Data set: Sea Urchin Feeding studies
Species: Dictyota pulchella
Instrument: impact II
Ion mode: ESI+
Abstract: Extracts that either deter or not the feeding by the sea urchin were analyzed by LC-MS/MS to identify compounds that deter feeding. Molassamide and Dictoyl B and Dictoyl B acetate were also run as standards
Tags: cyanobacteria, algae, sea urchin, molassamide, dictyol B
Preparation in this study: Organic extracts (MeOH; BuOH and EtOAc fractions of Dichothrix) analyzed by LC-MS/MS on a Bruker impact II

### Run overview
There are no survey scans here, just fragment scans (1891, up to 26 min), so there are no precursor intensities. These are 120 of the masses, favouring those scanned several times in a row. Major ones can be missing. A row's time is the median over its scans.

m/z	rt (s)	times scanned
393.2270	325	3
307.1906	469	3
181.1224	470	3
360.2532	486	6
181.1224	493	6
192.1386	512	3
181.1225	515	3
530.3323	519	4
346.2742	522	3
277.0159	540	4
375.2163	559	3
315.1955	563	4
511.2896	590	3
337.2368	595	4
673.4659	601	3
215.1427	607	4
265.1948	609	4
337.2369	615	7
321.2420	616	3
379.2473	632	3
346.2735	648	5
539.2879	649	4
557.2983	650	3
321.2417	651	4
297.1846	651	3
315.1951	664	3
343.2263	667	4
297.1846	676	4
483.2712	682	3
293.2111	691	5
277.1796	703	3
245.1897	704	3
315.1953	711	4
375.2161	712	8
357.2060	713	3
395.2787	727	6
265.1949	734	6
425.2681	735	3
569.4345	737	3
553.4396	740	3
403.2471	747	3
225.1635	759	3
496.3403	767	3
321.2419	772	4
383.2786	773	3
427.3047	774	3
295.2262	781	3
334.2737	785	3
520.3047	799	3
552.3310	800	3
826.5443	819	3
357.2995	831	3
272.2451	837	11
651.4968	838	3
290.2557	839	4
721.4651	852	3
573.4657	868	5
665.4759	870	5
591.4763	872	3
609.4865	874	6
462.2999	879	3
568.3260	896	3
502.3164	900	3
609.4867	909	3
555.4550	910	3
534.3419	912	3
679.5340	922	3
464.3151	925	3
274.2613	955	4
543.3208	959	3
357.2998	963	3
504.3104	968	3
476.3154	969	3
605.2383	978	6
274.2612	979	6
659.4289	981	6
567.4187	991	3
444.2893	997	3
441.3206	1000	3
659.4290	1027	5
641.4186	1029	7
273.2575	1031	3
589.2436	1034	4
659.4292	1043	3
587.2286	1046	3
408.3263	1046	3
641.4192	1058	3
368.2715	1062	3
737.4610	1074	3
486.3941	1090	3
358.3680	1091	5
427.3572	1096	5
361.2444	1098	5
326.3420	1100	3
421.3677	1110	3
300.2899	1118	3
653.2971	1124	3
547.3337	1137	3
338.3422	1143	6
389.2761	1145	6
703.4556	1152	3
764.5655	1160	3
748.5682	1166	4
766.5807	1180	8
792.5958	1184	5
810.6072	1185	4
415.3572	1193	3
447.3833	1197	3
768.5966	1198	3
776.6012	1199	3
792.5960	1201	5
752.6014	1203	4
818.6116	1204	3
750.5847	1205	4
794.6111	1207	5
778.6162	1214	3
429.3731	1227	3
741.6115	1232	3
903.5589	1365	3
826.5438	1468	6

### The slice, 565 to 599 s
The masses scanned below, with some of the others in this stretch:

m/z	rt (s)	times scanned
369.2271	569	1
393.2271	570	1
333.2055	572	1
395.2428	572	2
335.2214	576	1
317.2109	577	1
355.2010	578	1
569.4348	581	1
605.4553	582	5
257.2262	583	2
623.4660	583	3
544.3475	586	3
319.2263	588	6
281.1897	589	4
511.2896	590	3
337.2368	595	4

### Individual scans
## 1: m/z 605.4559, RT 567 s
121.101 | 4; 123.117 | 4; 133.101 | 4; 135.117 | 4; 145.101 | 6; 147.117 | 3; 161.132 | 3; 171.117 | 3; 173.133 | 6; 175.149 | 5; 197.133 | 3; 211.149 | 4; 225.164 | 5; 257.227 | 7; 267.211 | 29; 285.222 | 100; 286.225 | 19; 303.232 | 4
The ion is C40H61O4+. Confidence 0.91.
Peak formulas, by exact mass: 175.149 C13H19+; 225.164 C17H21+; 285.222 C20H29O+; 303.232 C20H31O2+

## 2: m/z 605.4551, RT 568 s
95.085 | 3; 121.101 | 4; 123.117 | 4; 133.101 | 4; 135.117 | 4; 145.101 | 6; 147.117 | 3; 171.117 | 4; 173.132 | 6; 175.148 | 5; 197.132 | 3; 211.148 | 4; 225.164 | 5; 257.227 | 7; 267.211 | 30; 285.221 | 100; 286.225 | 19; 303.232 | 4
The ion is C40H61O4+. Confidence 0.91.
Peak formulas, by exact mass: 175.148 C13H19+; 225.164 C17H21+; 257.227 C19H29+; 267.211 C20H27+; 285.221 C20H29O+

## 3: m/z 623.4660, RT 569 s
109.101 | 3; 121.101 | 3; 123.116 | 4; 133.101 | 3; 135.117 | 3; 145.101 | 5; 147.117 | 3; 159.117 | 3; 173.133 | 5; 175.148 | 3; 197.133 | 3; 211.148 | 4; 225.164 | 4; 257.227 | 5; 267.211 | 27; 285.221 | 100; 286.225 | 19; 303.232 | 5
Tentative composition C40H63O5+. This ion alone may not settle the call. Confidence 0.80.
Peak formulas, by exact mass: 225.164 C17H21+; 267.211 C20H27+; 285.221 C20H29O+; 303.232 C20H31O2+

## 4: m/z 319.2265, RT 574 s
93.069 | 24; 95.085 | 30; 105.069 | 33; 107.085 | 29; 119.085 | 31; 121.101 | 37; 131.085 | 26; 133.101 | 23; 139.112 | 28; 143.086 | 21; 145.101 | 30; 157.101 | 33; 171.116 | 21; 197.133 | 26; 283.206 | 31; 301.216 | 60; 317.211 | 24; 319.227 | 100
The ion is C20H31O3+. Confidence 1.00.
Peak formulas, by exact mass: 93.069 C7H9+; 95.085 C7H11+; 105.069 C8H9+; 107.085 C8H11+; 119.085 C9H11+; 139.112 C9H15O+; 143.086 C11H11+; 283.206 C20H27O+ loss of 2 H2O; 301.216 C20H29O2+ loss of H2O; 319.227 C20H31O3+ precursor

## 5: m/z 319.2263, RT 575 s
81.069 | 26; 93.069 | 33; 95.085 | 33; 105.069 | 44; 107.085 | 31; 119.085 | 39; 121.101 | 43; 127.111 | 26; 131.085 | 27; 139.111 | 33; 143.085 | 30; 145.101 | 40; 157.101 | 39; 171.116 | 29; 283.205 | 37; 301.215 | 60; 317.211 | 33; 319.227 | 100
The ion is C20H31O3+. Confidence 1.00.
Peak formulas, by exact mass: 81.069 C6H9+; 93.069 C7H9+; 95.085 C7H11+; 105.069 C8H9+; 107.085 C8H11+; 119.085 C9H11+; 127.111 C8H15O+; 139.111 C9H15O+; 143.085 C11H11+; 283.205 C20H27O+ loss of 2 H2O; 301.215 C20H29O2+ loss of H2O; 319.227 C20H31O3+ precursor

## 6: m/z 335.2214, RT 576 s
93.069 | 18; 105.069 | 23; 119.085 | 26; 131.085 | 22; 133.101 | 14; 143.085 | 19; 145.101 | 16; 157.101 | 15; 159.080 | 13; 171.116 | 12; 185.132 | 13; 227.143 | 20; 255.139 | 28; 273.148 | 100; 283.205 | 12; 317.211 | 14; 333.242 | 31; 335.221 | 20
The ion is C20H31O4+. Confidence 0.99.
Peak formulas, by exact mass: 93.069 C7H9+; 105.069 C8H9+; 119.085 C9H11+; 143.085 C11H11+; 159.080 C11H11O+; 273.148 C17H21O3+; 317.211 C20H29O3+ loss of H2O; 335.221 C20H31O4+ precursor

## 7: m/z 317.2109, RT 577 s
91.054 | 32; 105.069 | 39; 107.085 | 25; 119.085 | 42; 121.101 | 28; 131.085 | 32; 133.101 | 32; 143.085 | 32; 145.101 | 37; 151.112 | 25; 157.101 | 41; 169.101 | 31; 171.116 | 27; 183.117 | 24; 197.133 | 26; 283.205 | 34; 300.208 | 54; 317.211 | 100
The ion is C20H29O3+. Confidence 1.00.
Ranked candidates for C20H28O3 [M+H]+: 0.07 Antiquorin, C=C1CC23CCC4C(C)(C)C(=O)CCC4(C)C2CC1C(O)C3=O; 0.03 11beta-Hydroxyatis-16-ene-3,14-dione, C=C1CC23CCC4C(C)(C)C(=O)CCC4(C)C2C(O)C1CC3=O; 0.90 not listed
Peak formulas, by exact mass: 91.054 C7H7+; 105.069 C8H9+; 107.085 C8H11+; 119.085 C9H11+; 143.085 C11H11+; 151.112 C10H15O+; 300.208 C20H28O2+•; 317.211 C20H29O3+ precursor

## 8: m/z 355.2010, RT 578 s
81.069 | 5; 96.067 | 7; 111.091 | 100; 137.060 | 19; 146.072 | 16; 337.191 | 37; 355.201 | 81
The ion is C21H27N2O3+. Confidence 0.99.
Peak formulas, by exact mass: 81.069 C6H9+; 111.091 C6H11N2+; 137.060 C8H9O2+; 146.072 C10H10O+•; 337.191 C21H25N2O2+ loss of H2O; 355.201 C21H27N2O3+ precursor

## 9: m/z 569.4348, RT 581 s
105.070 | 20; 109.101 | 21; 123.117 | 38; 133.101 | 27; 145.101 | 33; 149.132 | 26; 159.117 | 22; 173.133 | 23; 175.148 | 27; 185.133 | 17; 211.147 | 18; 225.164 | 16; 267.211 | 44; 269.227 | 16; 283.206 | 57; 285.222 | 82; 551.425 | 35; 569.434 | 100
The ion is C40H57O2+. Confidence 1.00. Likely class: Prenol lipids.
Peak formulas, by exact mass: 105.070 C8H9+; 109.101 C8H13+; 123.117 C9H15+; 149.132 C11H17+; 175.148 C13H19+; 225.164 C17H21+; 267.211 C20H27+; 283.206 C20H27O+; 285.222 C20H29O+; 551.425 C40H55O+ loss of H2O; 569.434 C40H57O2+ precursor

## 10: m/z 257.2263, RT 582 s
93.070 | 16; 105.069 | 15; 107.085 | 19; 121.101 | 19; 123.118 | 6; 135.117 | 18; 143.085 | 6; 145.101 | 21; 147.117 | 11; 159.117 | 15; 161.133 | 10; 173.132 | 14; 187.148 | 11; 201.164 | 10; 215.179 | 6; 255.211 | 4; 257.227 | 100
The ion is C19H29+. Confidence 1.00.
Peak formulas, by exact mass: 93.070 C7H9+; 105.069 C8H9+; 107.085 C8H11+; 143.085 C11H11+; 187.148 C14H19+ loss of C5H10; 201.164 C15H21+ loss of C4H8; 215.179 C16H23+ loss of C3H6; 257.227 C19H29+ precursor

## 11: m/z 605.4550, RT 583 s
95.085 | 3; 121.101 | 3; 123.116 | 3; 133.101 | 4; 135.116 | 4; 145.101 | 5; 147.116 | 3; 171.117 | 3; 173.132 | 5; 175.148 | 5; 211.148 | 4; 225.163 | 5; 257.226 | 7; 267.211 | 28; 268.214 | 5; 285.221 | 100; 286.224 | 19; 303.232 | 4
The ion is C40H61O4+. Confidence 0.91.
Peak formulas, by exact mass: 175.148 C13H19+; 225.163 C17H21+; 257.226 C19H29+; 267.211 C20H27+; 285.221 C20H29O+

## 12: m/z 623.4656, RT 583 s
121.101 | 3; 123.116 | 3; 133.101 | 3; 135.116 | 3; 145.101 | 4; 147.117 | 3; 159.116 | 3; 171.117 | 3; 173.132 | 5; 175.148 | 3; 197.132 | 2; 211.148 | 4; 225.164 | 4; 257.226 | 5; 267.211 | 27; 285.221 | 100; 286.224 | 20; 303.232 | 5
Tentative composition C40H63O5+. This ion alone may not settle the call. Confidence 0.66.
Peak formulas, by exact mass: 257.226 C19H29+; 267.211 C20H27+; 285.221 C20H29O+; 303.232 C20H31O2+

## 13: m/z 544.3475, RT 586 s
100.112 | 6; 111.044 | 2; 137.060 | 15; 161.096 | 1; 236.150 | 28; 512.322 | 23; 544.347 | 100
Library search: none. No formula scored well. Small ions: 111.044 C6H7O2+, 100.112 C6H14N+.

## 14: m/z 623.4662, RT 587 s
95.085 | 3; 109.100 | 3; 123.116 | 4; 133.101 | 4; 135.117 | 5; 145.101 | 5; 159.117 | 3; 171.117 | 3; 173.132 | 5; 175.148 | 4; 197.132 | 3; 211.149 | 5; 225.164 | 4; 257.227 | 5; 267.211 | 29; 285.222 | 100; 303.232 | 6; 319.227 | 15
Tentative composition C40H63O5+. This ion alone may not settle the call. Confidence 0.83.
Peak formulas, by exact mass: 123.116 C9H15+; 285.222 C20H29O+; 303.232 C20H31O2+; 319.227 C20H31O3+

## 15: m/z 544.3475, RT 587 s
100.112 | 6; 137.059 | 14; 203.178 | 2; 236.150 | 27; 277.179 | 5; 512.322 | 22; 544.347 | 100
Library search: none. No formula scored well. Precursor loses CH4O to 512.322. Small ions: 100.112 C6H14N+.

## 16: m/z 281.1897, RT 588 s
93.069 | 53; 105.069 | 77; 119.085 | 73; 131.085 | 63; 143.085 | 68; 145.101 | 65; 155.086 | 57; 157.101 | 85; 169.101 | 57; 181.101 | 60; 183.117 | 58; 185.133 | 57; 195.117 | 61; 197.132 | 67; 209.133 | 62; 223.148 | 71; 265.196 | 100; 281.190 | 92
The ion is C20H25O+. Confidence 1.00. Likely class: Prenol lipids.
Peak formulas, by exact mass: 93.069 C7H9+; 105.069 C8H9+; 119.085 C9H11+; 143.085 C11H11+; 155.086 C12H11+; 181.101 C14H13+; 195.117 C15H15+ loss of C5H10O; 209.133 C16H17+ loss of C4H8O; 223.148 C17H19+ loss of C3H6O; 281.190 C20H25O+ precursor

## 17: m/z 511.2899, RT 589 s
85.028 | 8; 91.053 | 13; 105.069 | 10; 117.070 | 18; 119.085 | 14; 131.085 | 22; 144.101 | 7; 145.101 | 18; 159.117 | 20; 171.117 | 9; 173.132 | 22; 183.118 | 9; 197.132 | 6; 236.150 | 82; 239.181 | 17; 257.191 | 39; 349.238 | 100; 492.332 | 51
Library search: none. No formula scored well. Precursor loses C6H10O5 to 349.238. Small ions: 119.085 C9H11+, 117.070 C9H9+, 105.069 C8H9+, 91.053 C7H7+, 85.028 C4H5O2+.

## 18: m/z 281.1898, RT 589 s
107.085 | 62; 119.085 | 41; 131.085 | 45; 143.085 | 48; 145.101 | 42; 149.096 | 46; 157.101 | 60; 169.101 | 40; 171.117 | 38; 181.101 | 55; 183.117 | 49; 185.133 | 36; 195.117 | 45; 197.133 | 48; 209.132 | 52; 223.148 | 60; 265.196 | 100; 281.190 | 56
The ion is C20H25O+. Confidence 1.00.
Peak formulas, by exact mass: 107.085 C8H11+; 119.085 C9H11+; 143.085 C11H11+; 149.096 C10H13O+; 181.101 C14H13+; 195.117 C15H15+ loss of C5H10O; 209.132 C16H17+ loss of C4H8O; 223.148 C17H19+ loss of C3H6O; 281.190 C20H25O+ precursor

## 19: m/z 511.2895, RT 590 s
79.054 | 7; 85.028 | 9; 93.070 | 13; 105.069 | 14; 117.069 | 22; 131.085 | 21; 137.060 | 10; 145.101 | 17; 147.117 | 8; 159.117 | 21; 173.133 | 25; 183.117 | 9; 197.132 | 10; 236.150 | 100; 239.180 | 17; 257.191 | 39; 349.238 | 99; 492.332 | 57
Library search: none. No formula scored well. Precursor loses C6H10O5 to 349.238. Small ions: 137.060 C8H9O2+, 117.069 C9H9+, 105.069 C8H9+, 93.070 C7H9+, 85.028 C4H5O2+, 79.054 C6H7+.

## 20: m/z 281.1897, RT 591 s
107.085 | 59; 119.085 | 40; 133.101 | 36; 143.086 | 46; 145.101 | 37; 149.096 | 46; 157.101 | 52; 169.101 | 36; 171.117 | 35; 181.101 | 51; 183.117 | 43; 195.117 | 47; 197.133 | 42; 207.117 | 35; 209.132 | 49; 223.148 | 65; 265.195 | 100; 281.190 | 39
The ion is C20H25O+. Confidence 1.00.
Peak formulas, by exact mass: 107.085 C8H11+; 119.085 C9H11+; 143.086 C11H11+; 149.096 C10H13O+; 181.101 C14H13+; 195.117 C15H15+ loss of C5H10O; 207.117 C16H15+ loss of C4H10O; 209.132 C16H17+ loss of C4H8O; 223.148 C17H19+ loss of C3H6O; 281.190 C20H25O+ precursor

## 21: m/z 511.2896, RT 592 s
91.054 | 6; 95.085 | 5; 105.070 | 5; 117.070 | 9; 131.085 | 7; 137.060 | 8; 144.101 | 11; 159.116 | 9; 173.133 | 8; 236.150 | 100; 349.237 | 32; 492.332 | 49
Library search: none. No formula scored well. Precursor loses C6H10O5 to 349.237. Small ions: 144.101 C7H14NO2+, 137.060 C8H9O2+, 105.070 C8H9+, 91.054 C7H7+.

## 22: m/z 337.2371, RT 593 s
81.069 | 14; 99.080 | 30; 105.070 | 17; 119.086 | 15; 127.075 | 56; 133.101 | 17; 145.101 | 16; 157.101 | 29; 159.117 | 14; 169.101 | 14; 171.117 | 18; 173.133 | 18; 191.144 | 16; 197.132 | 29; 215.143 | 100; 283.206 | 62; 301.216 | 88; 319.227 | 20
The ion is C20H33O4+. Confidence 1.00.
Peak formulas, by exact mass: 81.069 C6H9+; 99.080 C6H11O+; 105.070 C8H9+; 119.086 C9H11+; 127.075 C7H11O2+; 283.206 C20H27O+ loss of 3 H2O; 301.216 C20H29O2+ loss of 2 H2O; 319.227 C20H31O3+ loss of H2O

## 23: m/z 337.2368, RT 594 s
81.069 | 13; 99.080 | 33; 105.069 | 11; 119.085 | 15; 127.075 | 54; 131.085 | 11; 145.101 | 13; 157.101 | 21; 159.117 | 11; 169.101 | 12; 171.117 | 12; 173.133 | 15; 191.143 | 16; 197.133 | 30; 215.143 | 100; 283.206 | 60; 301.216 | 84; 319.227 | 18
The ion is C20H33O4+. Confidence 1.00.
Peak formulas, by exact mass: 81.069 C6H9+; 99.080 C6H11O+; 105.069 C8H9+; 119.085 C9H11+; 127.075 C7H11O2+; 191.143 C13H19O+; 283.206 C20H27O+ loss of 3 H2O; 301.216 C20H29O2+ loss of 2 H2O; 319.227 C20H31O3+ loss of H2O

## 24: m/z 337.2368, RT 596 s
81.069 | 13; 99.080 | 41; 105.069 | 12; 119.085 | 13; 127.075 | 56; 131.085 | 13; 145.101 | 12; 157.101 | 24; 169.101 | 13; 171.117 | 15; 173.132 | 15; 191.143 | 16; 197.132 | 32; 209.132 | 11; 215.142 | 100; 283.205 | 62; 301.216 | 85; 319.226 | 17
The ion is C20H33O4+. Confidence 1.00.
Peak formulas, by exact mass: 81.069 C6H9+; 99.080 C6H11O+; 105.069 C8H9+; 119.085 C9H11+; 127.075 C7H11O2+; 191.143 C13H19O+; 283.205 C20H27O+ loss of 3 H2O; 301.216 C20H29O2+ loss of 2 H2O; 319.226 C20H31O3+ loss of H2O

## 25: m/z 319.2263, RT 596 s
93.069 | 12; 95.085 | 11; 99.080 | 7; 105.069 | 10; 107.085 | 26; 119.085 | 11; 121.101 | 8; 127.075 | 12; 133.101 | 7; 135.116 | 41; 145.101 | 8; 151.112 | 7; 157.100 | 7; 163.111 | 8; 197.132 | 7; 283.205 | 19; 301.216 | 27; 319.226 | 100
The ion is C20H31O3+. Confidence 1.00.
Peak formulas, by exact mass: 93.069 C7H9+; 95.085 C7H11+; 99.080 C6H11O+; 105.069 C8H9+; 107.085 C8H11+; 119.085 C9H11+; 127.075 C7H11O2+; 151.112 C10H15O+; 163.111 C11H15O+; 283.205 C20H27O+ loss of 2 H2O; 301.216 C20H29O2+ loss of H2O; 319.226 C20H31O3+ precursor

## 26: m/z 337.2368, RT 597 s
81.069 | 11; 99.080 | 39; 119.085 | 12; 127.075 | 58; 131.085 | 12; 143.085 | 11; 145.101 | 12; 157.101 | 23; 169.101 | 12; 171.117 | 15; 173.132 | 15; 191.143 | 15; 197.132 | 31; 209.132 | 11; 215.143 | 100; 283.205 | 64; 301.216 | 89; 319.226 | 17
The ion is C20H33O4+. Confidence 1.00.
Peak formulas, by exact mass: 81.069 C6H9+; 99.080 C6H11O+; 119.085 C9H11+; 127.075 C7H11O2+; 143.085 C11H11+; 191.143 C13H19O+; 283.205 C20H27O+ loss of 3 H2O; 301.216 C20H29O2+ loss of 2 H2O; 319.226 C20H31O3+ loss of H2O

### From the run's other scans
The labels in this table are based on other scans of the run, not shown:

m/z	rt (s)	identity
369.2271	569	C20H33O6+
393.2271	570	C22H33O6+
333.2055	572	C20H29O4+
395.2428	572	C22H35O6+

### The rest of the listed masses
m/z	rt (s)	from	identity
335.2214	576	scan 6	C20H31O4+
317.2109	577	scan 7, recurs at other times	C20H29O3+ (perhaps background, or a peak's tail)
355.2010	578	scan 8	C21H27N2O3+
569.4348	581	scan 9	C40H57O2+
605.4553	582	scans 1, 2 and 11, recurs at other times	C40H61O4+ (perhaps background, or a peak's tail)
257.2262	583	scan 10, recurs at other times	C19H29+ (perhaps background, or a peak's tail)
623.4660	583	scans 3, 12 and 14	tentatively C40H63O5+
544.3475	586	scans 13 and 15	unknown
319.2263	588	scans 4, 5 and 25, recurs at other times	C20H31O3+ (perhaps background, or a peak's tail)
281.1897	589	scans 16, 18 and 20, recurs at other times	C20H25O+ (perhaps background, or a peak's tail)
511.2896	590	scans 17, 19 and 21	unknown
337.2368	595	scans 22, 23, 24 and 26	C20H33O4+